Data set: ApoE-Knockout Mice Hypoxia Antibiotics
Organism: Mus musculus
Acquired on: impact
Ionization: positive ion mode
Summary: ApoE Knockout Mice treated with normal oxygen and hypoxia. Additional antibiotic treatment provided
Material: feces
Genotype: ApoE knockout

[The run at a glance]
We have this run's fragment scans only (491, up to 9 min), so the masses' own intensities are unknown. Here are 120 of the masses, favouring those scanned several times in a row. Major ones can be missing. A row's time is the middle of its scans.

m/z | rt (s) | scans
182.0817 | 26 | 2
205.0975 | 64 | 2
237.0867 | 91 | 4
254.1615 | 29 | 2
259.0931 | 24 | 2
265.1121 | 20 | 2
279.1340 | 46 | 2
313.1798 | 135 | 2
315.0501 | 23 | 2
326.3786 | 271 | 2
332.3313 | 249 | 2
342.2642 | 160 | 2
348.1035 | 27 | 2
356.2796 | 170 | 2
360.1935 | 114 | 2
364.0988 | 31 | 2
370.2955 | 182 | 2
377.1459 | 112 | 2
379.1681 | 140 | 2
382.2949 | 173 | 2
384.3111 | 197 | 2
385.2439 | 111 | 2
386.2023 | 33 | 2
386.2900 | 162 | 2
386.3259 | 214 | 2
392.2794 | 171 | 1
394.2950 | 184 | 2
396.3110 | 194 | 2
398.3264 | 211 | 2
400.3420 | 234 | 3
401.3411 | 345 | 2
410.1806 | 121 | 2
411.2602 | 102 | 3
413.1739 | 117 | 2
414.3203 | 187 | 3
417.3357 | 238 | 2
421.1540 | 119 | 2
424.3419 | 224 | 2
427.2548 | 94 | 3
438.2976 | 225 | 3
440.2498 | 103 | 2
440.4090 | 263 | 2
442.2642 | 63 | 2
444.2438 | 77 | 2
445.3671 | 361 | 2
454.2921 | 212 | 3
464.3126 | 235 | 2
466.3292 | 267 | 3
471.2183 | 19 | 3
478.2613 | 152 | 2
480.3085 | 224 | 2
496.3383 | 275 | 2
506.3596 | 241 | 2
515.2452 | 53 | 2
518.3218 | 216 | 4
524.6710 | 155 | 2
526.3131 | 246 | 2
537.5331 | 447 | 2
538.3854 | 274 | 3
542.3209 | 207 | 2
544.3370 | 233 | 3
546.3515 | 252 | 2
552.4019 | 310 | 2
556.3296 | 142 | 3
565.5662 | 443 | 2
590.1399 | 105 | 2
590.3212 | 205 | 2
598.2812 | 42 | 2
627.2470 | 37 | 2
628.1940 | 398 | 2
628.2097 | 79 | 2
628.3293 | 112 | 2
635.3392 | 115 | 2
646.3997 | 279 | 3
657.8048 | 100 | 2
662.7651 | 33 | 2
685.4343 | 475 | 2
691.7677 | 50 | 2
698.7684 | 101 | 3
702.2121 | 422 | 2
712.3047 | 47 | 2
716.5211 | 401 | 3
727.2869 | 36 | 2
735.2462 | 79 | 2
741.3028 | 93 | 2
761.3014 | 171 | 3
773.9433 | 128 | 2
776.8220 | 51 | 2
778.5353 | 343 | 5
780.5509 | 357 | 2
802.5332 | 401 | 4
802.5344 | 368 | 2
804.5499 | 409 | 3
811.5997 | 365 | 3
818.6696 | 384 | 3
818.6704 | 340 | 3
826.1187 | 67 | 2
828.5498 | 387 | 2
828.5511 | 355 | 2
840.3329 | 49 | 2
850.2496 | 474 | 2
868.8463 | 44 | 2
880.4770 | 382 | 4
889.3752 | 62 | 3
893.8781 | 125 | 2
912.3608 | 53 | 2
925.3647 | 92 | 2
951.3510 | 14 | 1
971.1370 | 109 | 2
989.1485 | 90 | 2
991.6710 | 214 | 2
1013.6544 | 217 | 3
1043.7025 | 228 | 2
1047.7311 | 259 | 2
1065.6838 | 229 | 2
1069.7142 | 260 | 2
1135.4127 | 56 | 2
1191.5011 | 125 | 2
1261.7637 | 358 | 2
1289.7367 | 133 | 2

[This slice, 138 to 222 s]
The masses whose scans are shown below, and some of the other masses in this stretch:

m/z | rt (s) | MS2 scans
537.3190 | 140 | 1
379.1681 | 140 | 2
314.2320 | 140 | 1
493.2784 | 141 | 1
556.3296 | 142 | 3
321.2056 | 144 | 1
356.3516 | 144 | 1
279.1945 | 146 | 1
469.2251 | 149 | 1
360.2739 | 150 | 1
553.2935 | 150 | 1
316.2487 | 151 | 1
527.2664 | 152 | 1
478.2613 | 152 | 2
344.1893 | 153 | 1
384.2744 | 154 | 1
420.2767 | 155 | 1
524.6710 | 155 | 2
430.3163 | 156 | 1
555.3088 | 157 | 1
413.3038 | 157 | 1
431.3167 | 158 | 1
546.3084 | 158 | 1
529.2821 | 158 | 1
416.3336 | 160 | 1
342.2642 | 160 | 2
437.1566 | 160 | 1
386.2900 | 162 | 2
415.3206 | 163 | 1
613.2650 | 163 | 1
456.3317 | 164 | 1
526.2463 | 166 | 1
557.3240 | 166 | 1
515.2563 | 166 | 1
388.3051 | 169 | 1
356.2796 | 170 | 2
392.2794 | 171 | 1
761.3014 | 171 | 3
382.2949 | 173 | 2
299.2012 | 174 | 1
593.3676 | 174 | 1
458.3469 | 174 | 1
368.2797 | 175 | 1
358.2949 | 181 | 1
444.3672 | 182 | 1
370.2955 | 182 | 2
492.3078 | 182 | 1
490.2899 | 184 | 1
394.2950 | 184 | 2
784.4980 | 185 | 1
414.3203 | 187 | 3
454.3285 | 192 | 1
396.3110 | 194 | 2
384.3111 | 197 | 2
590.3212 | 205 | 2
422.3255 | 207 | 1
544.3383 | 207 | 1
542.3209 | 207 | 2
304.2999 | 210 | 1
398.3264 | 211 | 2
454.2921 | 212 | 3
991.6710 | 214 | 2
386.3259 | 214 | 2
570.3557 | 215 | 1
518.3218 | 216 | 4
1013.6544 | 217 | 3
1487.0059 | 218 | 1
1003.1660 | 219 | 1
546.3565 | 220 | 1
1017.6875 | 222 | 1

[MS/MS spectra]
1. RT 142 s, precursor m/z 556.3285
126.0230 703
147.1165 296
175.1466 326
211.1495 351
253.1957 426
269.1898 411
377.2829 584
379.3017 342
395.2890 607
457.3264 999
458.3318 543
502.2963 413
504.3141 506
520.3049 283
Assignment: Likely formula C29H49NO7S ([M+H]+, ion C29H50NO7S+).
Fragment ions: 126.0230 = C2H8NO3S+ | 147.1165 = C11H15+ | 211.1495 = C16H19+ | 253.1957 = C19H25+ | 269.1898 = C19H25O+ | 377.2829 = C27H37O+ | 458.3318 = C25H48NO4S+

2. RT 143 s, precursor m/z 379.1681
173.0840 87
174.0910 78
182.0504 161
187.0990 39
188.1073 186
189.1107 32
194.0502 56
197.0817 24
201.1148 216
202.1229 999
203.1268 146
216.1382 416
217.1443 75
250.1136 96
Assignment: Best ion formula, uncertain: C19H27N2O4S+. A better scan would help confirm this.
Fragment ions: 174.0910 = C11H12NO+ | 182.0504 = C8H10N2OS+• | 188.1073 = C12H14NO+ | 201.1148 = C13H15NO+• | 202.1229 = C13H16NO+ | 216.1382 = C14H18NO+

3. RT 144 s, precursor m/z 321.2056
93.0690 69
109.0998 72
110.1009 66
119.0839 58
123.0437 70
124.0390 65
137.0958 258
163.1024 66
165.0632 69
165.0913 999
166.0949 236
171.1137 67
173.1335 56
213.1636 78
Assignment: Tentatively 5'-Carboxy-alpha-chromanol, Cc1c(C)c2c(c(C)c1O)CCC(C)(CCCC(C)C(=O)O)O2 (C19H28O4, [M+H]+).
Fragment ions: 93.0690 = C7H9+ | 123.0437 = C7H7O2+ | 137.0958 = C9H13O+ | 165.0913 = C10H13O2+ | 173.1335 = C13H17+ | 213.1636 = C16H21+
Possible structures for C19H28O4 [M+H]+ (probability): 5'-Carboxy-alpha-chromanol, Cc1c(C)c2c(c(C)c1O)CCC(C)(CCCC(C)C(=O)O)O2, p=0.56 | Cc1c(C)c2c(c(C)c1O)CCC(C)(CCC(=O)OC(C)C)O2, p=0.12 | not listed, p=0.32

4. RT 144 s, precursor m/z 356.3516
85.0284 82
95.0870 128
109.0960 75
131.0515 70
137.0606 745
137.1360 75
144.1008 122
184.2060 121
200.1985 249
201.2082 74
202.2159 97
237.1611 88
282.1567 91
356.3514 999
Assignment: Best ion formula, uncertain: C22H46NO2+.

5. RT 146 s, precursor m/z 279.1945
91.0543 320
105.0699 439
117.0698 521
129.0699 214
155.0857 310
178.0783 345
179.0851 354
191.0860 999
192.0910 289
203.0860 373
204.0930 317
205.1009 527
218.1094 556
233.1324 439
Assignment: Small ions: 117.0698 C9H9+, 105.0699 C8H9+, 91.0543 C7H7+. Possible markers: 91.0543 (benzyl or tropylium). No confident formula. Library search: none.

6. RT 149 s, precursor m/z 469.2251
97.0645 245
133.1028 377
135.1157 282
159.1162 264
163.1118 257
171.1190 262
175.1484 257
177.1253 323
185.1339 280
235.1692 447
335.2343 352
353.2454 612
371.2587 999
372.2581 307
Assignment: Best ion formula, uncertain: C24H37O7S+.
Fragment ions: 97.0645 = C6H9O+ | 159.1162 = C12H15+ | 163.1118 = C11H15O+ | 175.1484 = C13H19+ | 185.1339 = C14H17+ | 235.1692 = C15H23O2+ | 371.2587 = C24H35O3+

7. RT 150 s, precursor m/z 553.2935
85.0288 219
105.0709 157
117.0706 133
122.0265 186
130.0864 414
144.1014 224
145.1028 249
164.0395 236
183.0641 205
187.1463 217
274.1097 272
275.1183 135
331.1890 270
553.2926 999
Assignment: Small ions: 117.0706 C9H9+, 105.0709 C8H9+, 85.0288 C4H5O2+. No confident formula. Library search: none.

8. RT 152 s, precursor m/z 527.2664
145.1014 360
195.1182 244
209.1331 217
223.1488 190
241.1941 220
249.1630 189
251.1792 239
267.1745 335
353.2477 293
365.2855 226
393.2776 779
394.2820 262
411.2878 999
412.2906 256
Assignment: Likely formula C27H42O8S ([M+H]+, ion C27H43O8S+).
Fragment ions: 145.1014 = C11H13+ | 195.1182 = C15H15+ | 209.1331 = C16H17+ | 223.1488 = C17H19+ | 241.1941 = C18H25+ | 249.1630 = C19H21+ | 251.1792 = C19H23+ | 267.1745 = C19H23O+ | 353.2477 = C24H33O2+

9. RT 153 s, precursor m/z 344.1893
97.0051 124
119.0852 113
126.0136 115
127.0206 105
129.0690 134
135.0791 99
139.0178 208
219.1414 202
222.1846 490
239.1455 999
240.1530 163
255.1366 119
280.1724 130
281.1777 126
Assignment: Best ion formula, uncertain: C17H30NO4S+. A better scan would help confirm this.
Fragment ions: 119.0852 = C9H11+ | 126.0136 = C6H6OS+• | 127.0206 = C6H7OS+ | 129.0690 = C10H9+ | 219.1414 = C11H23O2S+ | 222.1846 = C14H24NO+ | 239.1455 = C14H23OS+ | 280.1724 = C16H26NOS+

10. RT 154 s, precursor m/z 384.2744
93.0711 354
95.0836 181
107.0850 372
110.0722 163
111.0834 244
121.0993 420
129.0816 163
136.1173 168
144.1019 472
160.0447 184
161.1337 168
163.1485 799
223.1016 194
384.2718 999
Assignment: Best ion formula, uncertain: C21H38NO5+.

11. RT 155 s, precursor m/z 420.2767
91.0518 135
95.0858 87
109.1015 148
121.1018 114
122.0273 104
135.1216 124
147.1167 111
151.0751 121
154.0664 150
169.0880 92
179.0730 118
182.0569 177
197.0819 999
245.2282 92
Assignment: Small ions: 154.0664 C11H8N+, 147.1167 C11H15+, 121.1018 C9H13+, 109.1015 C8H13+, 95.0858 C7H11+. No confident formula. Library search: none.

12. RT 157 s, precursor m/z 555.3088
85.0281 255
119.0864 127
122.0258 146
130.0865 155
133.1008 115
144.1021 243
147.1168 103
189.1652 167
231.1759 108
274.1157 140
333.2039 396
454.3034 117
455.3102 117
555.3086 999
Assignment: Best ion formula, uncertain: C28H47N2O7S+. A better scan would help confirm this.
Fragment ions: 85.0281 = C4H5O2+ | 119.0864 = C9H11+ | 130.0865 = C6H12NO2+ | 133.1008 = C10H13+ | 144.1021 = C7H14NO2+ | 147.1168 = C11H15+ | 189.1652 = C14H21+ | 231.1759 = C16H23O+ | 274.1157 = C11H18N2O6+• | 454.3034 = C24H42N2O6+• | 455.3102 = C24H43N2O6+ | 555.3086 = precursor

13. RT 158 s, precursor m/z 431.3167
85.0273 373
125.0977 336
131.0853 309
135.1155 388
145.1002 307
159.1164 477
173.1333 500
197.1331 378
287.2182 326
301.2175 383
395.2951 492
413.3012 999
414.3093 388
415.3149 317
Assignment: Composition C27H43O4+; not identified further.

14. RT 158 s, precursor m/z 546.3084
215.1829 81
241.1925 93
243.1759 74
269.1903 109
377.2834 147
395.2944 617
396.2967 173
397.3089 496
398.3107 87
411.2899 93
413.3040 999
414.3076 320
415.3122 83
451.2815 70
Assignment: Composition C27H48NO8S+; not identified further. Another ion of the same compound would help confirm this. Some main peaks are unassigned, so the spectrum may be mixed.

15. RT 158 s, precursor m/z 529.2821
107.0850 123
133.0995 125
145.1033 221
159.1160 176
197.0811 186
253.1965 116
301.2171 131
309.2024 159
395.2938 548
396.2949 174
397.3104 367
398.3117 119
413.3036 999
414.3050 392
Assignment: Composition C27H45O8S+; not identified further. Some main peaks are unassigned, so the spectrum may be mixed.

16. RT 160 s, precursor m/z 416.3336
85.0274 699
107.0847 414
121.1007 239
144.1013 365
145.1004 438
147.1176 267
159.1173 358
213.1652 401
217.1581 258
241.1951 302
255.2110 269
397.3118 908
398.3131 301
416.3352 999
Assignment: Best ion formula, uncertain: C23H46NO5+. This spectrum alone may not be enough to confirm it.
Fragment ions: 85.0274 = C4H5O2+ | 107.0847 = C8H11+ | 121.1007 = C9H13+ | 145.1004 = C11H13+ | 147.1176 = C11H15+ | 159.1173 = C12H15+ | 213.1652 = C16H21+ | 217.1581 = C15H21O+ | 416.3352 = precursor

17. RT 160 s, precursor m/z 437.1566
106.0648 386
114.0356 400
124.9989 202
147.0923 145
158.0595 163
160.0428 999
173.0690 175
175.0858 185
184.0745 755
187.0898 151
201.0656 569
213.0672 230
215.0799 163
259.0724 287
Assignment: Small ions: 106.0648 C7H8N+. No confident formula. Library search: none.

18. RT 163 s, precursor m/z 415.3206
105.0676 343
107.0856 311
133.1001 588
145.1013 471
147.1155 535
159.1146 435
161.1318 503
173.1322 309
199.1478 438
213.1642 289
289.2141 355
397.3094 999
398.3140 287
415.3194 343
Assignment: Likely formula C27H46O5 ([M+H-2H2O]+, ion C27H43O3+).

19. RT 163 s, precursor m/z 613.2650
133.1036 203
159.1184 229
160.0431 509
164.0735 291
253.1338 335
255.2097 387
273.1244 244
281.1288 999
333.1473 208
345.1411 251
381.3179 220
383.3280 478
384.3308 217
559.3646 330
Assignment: No confident formula. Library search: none.

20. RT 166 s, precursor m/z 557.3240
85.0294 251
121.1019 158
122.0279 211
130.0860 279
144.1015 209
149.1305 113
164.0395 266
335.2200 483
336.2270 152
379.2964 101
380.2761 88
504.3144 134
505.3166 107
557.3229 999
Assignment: Small ions: 121.1019 C9H13+, 85.0294 C4H5O2+. No confident formula. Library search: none.

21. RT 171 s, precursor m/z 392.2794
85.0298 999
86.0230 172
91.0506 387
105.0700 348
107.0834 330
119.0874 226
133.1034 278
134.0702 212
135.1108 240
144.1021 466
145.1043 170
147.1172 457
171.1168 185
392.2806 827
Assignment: Composition C23H38NO4+; not identified further.

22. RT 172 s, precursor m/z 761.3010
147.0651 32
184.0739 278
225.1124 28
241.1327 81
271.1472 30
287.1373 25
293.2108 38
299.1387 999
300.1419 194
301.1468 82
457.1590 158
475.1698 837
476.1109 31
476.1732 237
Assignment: [M+H]+ of C39H44N4O12; a weak lead is Bilirubin glucuronide, C=CC1=C(C)C(=Cc2[nH]c(Cc3[nH]c(C=C4NC(=O)C(C)=C4C=C)c(C)c3CCC(=O)O)c(CCC(=O)OC3OC(C(=O)O)C(O)C(O)C3O)c2C)NC1=O or something close to it.
Fragment ions: 241.1327 = C15H17N2O+ | 299.1387 = C17H19N2O3+
Possible structures for C39H44N4O12 [M+H]+ (probability): Bilirubin glucuronide, C=CC1=C(C)C(=Cc2[nH]c(Cc3[nH]c(C=C4NC(=O)C(C)=C4C=C)c(C)c3CCC(=O)O)c(CCC(=O)OC3OC(C(=O)O)C(O)C(O)C3O)c2C)NC1=O, p=0.23 | mono(glucosyluronic acid)bilirubin, C=CC1=C(C)C(=Cc2[nH]c(Cc3[nH]c(C=C4NC(=O)C(C)=C4C=C)c(C)c3CCC(=O)OC3OC(C(=O)O)C(O)C(O)C3O)c(CCC(=O)O)c2C)NC1=O, p=0.21 | C=CC1=C(C)C(=Cc2[nH]c(Cc3[nH]c(C=C4NC(=O)C(C)=C4C=C)c(C)c3CCC(=O)O)c(CCC(=O)OC3C(O)C(O)OC(C(=O)O)C3O)c2C)NC1=O, p=0.03 | C=CC1=C(C)C(=Cc2[nH]c(Cc3[nH]c(C=C4NC(=O)C(C)=C4C=C)c(C)c3CCC(=O)O)c(CCC(=O)OC3C(O)OC(C(=O)O)C(O)C3O)c2C)NC1=O, p=0.03 | not listed, p=0.50

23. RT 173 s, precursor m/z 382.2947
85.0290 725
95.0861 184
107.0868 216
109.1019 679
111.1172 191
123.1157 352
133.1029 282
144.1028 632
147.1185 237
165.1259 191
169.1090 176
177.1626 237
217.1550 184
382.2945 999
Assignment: Best ion formula, uncertain: C22H40NO4+.
Fragment ions: 85.0290 = C4H5O2+ | 95.0861 = C7H11+ | 109.1019 = C8H13+ | 111.1172 = C8H15+ | 144.1028 = C7H14NO2+ | 382.2945 = precursor

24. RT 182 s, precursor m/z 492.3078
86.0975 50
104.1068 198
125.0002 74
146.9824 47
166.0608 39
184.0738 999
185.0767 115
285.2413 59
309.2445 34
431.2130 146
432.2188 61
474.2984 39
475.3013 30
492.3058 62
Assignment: Tentatively the lipid LPC 16:2 (C24H46NO7P, [M+H]+).
Fragment ions: 86.0975 = C5H12N+ | 104.1068 = C5H14NO+ | 125.0002 = C2H6O4P+ | 184.0738 = C5H15NO4P+ | 285.2413 = C17H33O3+ | 492.3058 = precursor

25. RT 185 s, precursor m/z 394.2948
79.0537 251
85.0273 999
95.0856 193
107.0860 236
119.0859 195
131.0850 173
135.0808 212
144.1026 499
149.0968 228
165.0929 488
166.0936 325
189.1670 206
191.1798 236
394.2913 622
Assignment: Small ions: 149.0968 C10H13O+, 144.1026 C7H14NO2+, 131.0850 C10H11+, 119.0859 C9H11+, 107.0860 C8H11+, 95.0856 C7H11+, 79.0537 C6H7+. No confident formula. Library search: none.

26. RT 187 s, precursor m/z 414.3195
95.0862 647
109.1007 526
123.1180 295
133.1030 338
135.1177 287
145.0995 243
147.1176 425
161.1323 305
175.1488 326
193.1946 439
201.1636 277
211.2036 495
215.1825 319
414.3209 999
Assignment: Best ion formula, uncertain: C23H44NO5+.
Fragment ions: 95.0862 = C7H11+ | 109.1007 = C8H13+ | 123.1180 = C9H15+ | 135.1177 = C10H15+ | 147.1176 = C11H15+ | 161.1323 = C12H17+ | 175.1488 = C13H19+ | 193.1946 = C14H25+ | 201.1636 = C15H21+ | 414.3209 = precursor

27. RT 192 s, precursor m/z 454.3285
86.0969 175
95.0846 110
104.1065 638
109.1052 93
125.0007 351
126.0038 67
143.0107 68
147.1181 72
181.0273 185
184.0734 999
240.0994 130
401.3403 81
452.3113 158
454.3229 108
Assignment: Likely the lipid LPC O-14:0 (C22H48NO6P, [M+H]+).
Fragment ions: 86.0969 = C5H12N+ | 95.0846 = C7H11+ | 104.1065 = C5H14NO+ | 125.0007 = C2H6O4P+ | 143.0107 = C2H8O5P+ | 147.1181 = C11H15+ | 184.0734 = C5H15NO4P+ | 240.0994 = C8H19NO5P+

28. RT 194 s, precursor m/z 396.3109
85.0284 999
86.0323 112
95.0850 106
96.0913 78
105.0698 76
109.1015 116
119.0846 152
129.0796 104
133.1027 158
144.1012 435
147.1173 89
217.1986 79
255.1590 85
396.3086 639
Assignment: Likely formula C23H42NO4 ([M]+, ion C23H42NO4+).
Fragment ions: 85.0284 = C4H5O2+ | 95.0850 = C7H11+ | 105.0698 = C8H9+ | 109.1015 = C8H13+ | 119.0846 = C9H11+ | 144.1012 = C7H14NO2+ | 147.1173 = C11H15+ | 255.1590 = C14H23O4+ | 396.3086 = precursor

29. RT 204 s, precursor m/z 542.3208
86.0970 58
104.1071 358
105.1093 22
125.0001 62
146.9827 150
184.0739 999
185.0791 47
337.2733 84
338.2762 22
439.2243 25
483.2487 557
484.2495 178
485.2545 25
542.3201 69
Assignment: Best ion formula, uncertain: C26H50NNaO7P+.
Fragment ions: 86.0970 = C5H12N+ | 104.1071 = C5H14NO+ | 146.9827 = C2H5NaO4P+ | 483.2487 = C23H41NaO7P+ | 542.3201 = precursor

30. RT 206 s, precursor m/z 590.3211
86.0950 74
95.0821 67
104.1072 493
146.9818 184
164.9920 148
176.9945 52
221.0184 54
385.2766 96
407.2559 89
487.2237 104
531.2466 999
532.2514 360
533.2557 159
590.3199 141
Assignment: Tentatively the lipid LPC 22:6 (C30H50NO7P, [M+Na]+).
Fragment ions: 104.1072 = C5H14NO+ | 146.9818 = C2H5NaO4P+ | 164.9920 = C2H7NaO5P+ | 221.0184 = C5H11NaO6P+ | 487.2237 = C25H37NaO6P+ | 531.2466 = C27H41NaO7P+ | 590.3199 = precursor

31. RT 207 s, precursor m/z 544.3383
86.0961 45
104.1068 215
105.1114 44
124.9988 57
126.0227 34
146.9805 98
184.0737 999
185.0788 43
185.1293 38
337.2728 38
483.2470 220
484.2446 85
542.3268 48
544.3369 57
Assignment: Likely the lipid LPC 20:4 (C28H50NO7P, [M+H]+).
Fragment ions: 86.0961 = C5H12N+ | 104.1068 = C5H14NO+ | 124.9988 = C2H6O4P+ | 184.0737 = C5H15NO4P+ | 544.3369 = precursor

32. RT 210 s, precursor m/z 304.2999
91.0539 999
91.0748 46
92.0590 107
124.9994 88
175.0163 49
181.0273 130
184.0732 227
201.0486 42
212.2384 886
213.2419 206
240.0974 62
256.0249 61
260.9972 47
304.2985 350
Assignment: [M]+ of C21H38N; a weak lead is Benzododecinium, CCCCCCCCCCCC[N+](C)(C)Cc1ccccc1 or something close to it. A better scan would help confirm this.
Fragment ions: 91.0539 = C7H7+ | 212.2384 = C14H30N+ | 304.2985 = precursor

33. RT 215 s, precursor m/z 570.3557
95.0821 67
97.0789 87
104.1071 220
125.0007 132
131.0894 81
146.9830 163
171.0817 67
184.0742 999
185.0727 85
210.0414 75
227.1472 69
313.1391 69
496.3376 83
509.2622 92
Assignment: Likely formula C30H52NO7P ([M+H]+, ion C30H53NO7P+). Class: Glycerophospholipids.
Fragment ions: 104.1071 = C5H14NO+ | 125.0007 = C2H6O4P+ | 171.0817 = C12H11O+ | 184.0742 = C5H15NO4P+ | 313.1391 = C12H26O7P+

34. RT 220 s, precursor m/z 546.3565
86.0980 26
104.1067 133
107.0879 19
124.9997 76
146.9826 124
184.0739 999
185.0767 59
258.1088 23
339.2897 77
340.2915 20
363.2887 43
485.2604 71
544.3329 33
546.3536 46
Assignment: Likely the lipid LPC 20:3 (C28H52NO7P, [M+H]+).
Fragment ions: 104.1067 = C5H14NO+ | 124.9997 = C2H6O4P+ | 184.0739 = C5H15NO4P+ | 339.2897 = C21H39O3+ | 363.2887 = C23H39O3+ | 546.3536 = precursor

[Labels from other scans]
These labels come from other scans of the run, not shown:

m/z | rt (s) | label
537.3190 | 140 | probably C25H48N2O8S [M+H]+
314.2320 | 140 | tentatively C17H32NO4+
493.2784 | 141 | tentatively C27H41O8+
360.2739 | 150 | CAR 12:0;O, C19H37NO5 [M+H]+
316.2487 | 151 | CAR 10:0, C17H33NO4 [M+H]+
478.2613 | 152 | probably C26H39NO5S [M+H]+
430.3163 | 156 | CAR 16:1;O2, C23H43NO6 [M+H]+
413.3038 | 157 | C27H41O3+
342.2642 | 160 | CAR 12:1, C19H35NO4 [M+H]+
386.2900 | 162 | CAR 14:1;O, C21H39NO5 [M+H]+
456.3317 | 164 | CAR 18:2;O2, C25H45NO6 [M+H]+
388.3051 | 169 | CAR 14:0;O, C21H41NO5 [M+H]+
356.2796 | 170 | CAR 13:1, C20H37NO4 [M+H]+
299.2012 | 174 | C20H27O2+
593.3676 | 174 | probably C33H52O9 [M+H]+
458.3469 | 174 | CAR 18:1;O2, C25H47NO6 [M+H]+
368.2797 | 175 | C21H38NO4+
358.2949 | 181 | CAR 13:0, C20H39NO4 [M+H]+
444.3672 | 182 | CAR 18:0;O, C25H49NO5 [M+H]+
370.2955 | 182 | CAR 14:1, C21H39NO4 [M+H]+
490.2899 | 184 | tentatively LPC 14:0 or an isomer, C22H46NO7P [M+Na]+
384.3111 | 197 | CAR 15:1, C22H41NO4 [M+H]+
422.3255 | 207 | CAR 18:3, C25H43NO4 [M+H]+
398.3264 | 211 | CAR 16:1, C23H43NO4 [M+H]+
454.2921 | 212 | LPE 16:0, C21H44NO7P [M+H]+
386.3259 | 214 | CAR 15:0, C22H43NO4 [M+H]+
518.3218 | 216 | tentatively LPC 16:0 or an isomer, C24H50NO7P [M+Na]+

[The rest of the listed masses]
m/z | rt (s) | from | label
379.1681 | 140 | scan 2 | tentatively C19H27N2O4S+
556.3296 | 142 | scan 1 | probably C29H49NO7S [M+H]+
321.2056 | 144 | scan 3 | tentatively 5'-Carboxy-alpha-chromanol, C19H28O4 [M+H]+
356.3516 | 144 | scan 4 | tentatively C22H46NO2+
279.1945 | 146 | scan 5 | not assigned
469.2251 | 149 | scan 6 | tentatively C24H37O7S+
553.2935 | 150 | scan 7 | not assigned
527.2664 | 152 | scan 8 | probably C27H42O8S [M+H]+
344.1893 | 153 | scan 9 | tentatively C17H30NO4S+
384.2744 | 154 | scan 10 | tentatively C21H38NO5+
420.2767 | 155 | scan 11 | not assigned
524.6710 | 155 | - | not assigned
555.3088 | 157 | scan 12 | tentatively C28H47N2O7S+
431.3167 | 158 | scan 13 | probably C27H43O4+
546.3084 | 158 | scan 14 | probably C27H48NO8S+ (the spectrum may be mixed)
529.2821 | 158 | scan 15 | probably C27H45O8S+ (the spectrum may be mixed)
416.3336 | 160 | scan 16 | tentatively C23H46NO5+
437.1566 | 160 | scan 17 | not assigned
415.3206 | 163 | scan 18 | probably C27H46O5 [M+H-2H2O]+
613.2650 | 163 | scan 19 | not assigned
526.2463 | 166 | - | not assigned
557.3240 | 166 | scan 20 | not assigned
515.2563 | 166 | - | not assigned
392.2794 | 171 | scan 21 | probably C23H38NO4+
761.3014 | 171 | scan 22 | tentatively Bilirubin glucuronide or an isomer, C39H44N4O12 [M+H]+
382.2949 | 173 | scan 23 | tentatively C22H40NO4+
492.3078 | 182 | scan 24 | tentatively LPC 16:2, C24H46NO7P [M+H]+
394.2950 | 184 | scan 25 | not assigned
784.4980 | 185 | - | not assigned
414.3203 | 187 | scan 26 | tentatively C23H44NO5+
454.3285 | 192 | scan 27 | likely LPC O-14:0, C22H48NO6P [M+H]+
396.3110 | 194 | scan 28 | probably C23H42NO4 [M]+
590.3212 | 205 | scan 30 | tentatively LPC 22:6, C30H50NO7P [M+Na]+
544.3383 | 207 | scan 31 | likely LPC 20:4, C28H50NO7P [M+H]+
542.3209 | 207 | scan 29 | tentatively C26H50NNaO7P+
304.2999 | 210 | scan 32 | tentatively Benzododecinium or an isomer, C21H38N [M]+, usually a lab contaminant
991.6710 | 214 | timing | probably [2M+H]+ of the molecule that gives 518.3218 (tentatively LPC 16:0 or an isomer)
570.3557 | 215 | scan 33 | probably C30H52NO7P [M+H]+
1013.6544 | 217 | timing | probably [2M+Na]+ of the molecule that gives 518.3218 (tentatively LPC 16:0 or an isomer)
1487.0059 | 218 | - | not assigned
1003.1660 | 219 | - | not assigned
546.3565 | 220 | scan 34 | likely LPC 20:3, C28H52NO7P [M+H]+
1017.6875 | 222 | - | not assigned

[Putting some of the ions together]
- At 216 s, 3 masses probably come from one molecule, tentatively LPC 16:0 or an isomer (C24H50NO7P): 518.3218 [M+Na]+, 991.6710 [2M+H]+ and 1013.6544 [2M+Na]+.